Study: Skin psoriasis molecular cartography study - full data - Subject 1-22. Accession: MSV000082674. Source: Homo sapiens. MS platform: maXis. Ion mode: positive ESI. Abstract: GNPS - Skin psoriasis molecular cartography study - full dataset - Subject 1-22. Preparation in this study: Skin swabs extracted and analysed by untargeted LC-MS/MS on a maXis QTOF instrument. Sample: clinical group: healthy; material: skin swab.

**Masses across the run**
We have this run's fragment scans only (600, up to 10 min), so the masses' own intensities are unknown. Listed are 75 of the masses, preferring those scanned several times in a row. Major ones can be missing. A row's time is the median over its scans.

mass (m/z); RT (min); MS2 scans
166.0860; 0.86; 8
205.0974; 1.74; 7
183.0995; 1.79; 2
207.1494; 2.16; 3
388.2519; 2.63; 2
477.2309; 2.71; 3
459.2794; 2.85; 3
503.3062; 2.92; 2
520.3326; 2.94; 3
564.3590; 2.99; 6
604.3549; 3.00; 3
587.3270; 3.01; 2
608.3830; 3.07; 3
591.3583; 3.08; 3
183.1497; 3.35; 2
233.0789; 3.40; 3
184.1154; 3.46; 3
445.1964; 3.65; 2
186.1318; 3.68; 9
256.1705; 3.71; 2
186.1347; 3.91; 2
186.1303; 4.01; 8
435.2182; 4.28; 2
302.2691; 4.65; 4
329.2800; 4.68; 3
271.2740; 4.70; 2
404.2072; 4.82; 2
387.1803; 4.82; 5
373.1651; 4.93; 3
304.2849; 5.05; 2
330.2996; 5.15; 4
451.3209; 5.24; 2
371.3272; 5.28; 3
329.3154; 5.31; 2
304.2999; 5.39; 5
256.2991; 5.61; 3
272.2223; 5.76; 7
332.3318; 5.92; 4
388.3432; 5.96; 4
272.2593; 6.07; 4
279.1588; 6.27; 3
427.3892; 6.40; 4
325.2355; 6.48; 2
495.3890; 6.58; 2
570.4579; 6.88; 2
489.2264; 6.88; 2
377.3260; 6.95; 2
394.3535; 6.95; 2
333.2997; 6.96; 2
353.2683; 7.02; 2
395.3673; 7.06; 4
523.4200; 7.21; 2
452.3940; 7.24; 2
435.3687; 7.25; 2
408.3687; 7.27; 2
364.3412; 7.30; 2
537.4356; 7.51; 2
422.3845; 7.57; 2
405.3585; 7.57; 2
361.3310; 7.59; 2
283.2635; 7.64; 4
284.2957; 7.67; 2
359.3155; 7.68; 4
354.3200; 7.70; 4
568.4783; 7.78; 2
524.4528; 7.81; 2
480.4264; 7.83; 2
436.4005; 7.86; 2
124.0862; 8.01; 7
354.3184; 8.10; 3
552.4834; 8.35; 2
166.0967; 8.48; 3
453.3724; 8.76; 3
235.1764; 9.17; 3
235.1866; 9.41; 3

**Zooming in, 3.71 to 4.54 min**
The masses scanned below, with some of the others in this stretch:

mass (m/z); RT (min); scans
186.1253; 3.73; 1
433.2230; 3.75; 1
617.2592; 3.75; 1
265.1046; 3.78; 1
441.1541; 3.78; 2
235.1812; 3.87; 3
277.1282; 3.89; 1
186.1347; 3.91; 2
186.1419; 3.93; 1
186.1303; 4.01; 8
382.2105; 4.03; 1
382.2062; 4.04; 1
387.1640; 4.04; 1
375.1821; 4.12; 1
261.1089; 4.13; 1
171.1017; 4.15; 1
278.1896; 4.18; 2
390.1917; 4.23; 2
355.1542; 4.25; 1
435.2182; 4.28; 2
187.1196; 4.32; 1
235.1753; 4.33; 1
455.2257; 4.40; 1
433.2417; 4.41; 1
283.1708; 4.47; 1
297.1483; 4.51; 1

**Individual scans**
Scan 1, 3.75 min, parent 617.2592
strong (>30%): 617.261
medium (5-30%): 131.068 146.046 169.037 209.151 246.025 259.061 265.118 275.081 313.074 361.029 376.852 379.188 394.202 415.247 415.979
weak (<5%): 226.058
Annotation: Ion formula probably C30H42NaO12+. A better scan would help confirm this.

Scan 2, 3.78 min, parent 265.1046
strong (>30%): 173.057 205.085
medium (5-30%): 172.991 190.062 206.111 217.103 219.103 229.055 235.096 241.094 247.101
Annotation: The ion is C14H17O5+. A better scan would help confirm this. Some main peaks are unassigned, so the spectrum may be mixed.

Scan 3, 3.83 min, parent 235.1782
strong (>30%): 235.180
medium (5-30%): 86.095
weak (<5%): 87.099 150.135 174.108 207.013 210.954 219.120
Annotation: Ion C14H23N2O+, likely [M+H]+ of C14H22N2O; structure open. A better scan would help confirm this.
Peaks: 235.180 C14H23N2O+ (precursor); 86.095 C5H12N+ (loss of C9H11NO)

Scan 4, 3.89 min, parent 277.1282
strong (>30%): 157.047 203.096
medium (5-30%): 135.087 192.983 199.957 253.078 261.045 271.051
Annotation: [M+H]+ of C12H20O7; best candidate, uncertain: Triethyl citrate, CCOC(=O)CC(O)(CC(=O)OCC)C(=O)OCC. Some main peaks are unassigned, so the spectrum may be mixed.

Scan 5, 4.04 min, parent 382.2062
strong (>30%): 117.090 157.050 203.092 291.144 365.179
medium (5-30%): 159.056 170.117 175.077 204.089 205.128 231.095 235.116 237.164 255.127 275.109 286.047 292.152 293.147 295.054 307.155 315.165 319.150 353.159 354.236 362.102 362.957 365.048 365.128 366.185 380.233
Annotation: Ion C16H32NO9+, likely [M+NH4]+ of C16H28O9; structure open. A better scan would help confirm this.
Peaks: 365.179 C16H29O9+ (loss of NH3); 315.165 C12H27O9+ (loss of C4H5N); 291.144 C13H23O7+ (loss of C3H9NO2); 235.116 C10H19O6+ (loss of C6H13NO3); 203.092 C9H15O5+ (loss of C7H17NO4); 170.117 C9H16NO2+; 157.050 C7H9O4+

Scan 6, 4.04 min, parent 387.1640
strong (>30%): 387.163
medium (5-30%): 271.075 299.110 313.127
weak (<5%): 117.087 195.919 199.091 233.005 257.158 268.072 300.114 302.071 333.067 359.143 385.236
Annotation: Appears at about the same time as scan 5, and the two masses fit one molecule, C16H28O9, as [M+NH4]+ there and [M+Na]+ here. That would make the ion C16H28NaO9+.

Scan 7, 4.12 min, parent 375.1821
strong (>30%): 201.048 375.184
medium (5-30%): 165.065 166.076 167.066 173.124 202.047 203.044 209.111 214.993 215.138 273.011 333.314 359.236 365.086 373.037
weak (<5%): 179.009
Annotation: The ion is C21H28ClN2O2+. A better scan would help confirm this.

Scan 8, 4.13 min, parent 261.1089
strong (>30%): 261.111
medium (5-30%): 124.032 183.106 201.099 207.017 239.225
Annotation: Ion formula probably C13H18NaO4+. A better scan would help confirm this.

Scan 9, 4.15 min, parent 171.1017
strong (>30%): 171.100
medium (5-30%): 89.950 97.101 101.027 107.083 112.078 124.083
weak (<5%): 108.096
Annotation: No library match. No confident formula. Neutral losses: C2H2O3 to 97.101. Low-mass fragments fit 97.101 C7H13+.

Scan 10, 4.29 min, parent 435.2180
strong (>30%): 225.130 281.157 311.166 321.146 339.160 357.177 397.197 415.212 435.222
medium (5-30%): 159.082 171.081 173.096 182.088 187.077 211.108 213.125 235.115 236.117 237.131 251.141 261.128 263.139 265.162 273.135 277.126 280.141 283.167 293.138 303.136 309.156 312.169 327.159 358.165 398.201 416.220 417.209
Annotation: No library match. No confident formula. Neutral losses: H2O to 417.209, HF to 415.212.

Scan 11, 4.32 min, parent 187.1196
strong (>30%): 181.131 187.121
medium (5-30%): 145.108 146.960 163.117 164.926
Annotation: Ion formula probably C10H16N2Na+. This ion alone may not settle the call.

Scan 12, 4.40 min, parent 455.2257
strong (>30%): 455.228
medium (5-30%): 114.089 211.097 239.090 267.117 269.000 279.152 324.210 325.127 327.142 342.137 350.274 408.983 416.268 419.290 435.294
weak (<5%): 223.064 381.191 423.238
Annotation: Ion formula probably C21H36NaO9+. This ion alone may not settle the call.

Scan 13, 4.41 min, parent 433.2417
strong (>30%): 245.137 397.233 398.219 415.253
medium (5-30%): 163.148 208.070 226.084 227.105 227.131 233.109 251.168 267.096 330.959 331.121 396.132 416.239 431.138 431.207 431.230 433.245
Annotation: Ion formula probably C21H37O9+. A better scan would help confirm this. Some main peaks are unassigned, so the spectrum may be mixed.

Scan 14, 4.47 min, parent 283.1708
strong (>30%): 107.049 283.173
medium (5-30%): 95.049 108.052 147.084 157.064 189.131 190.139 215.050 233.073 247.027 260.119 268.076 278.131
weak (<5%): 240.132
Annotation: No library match. Tentative formulas, best first: C16H27O2S+ 0.28; C19H23O2+ 0.17.

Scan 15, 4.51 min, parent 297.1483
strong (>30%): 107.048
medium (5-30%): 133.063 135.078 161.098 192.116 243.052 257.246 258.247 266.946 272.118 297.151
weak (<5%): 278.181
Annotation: Ion C19H21O3+, likely [M+H]+ of C19H20O3; structure open.
Peaks: 297.151 C19H21O3+ (precursor); 107.048 C7H7O+ (loss of C12H14O2)
Candidates for C19H20O3 [M+H]+, with the chance of each: 28% Platyphyllenone, O=C(C=CCCc1ccc(O)cc1)CCc1ccc(O)cc1; 72% something else

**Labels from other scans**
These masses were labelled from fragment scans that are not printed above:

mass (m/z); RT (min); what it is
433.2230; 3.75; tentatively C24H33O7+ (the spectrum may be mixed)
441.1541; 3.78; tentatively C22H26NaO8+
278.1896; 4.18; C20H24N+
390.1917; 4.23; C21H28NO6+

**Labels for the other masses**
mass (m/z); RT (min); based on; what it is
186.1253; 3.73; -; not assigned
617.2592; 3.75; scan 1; tentatively C30H42NaO12+
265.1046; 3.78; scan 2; probably C14H17O5+ (the spectrum may be mixed)
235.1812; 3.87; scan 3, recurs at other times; probably C14H22N2O [M+H]+ (perhaps background, or a peak's tail)
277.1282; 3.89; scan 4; tentatively Triethyl citrate, C12H20O7 [M+H]+ (the spectrum may be mixed), usually a lab contaminant
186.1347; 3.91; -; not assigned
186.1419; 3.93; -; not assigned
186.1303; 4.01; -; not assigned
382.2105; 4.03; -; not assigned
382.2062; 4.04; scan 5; probably C16H28O9 [M+NH4]+
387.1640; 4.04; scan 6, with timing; probably [M+Na]+ of the molecule that gives 382.2062 (C16H28O9)
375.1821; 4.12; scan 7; probably C21H28ClN2O2+
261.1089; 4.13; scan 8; tentatively C13H18NaO4+
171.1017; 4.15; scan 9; not assigned
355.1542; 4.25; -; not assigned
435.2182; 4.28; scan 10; not assigned
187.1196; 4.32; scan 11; tentatively C10H16N2Na+
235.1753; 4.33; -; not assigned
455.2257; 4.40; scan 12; tentatively C21H36NaO9+
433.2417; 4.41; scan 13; tentatively C21H37O9+ (the spectrum may be mixed)
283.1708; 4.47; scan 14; not assigned
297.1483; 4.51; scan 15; probably C19H20O3 [M+H]+

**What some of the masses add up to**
- At 4.04 min, 2 masses probably come from one molecule, C16H28O9: 382.2062 [M+NH4]+ and 387.1640 [M+Na]+.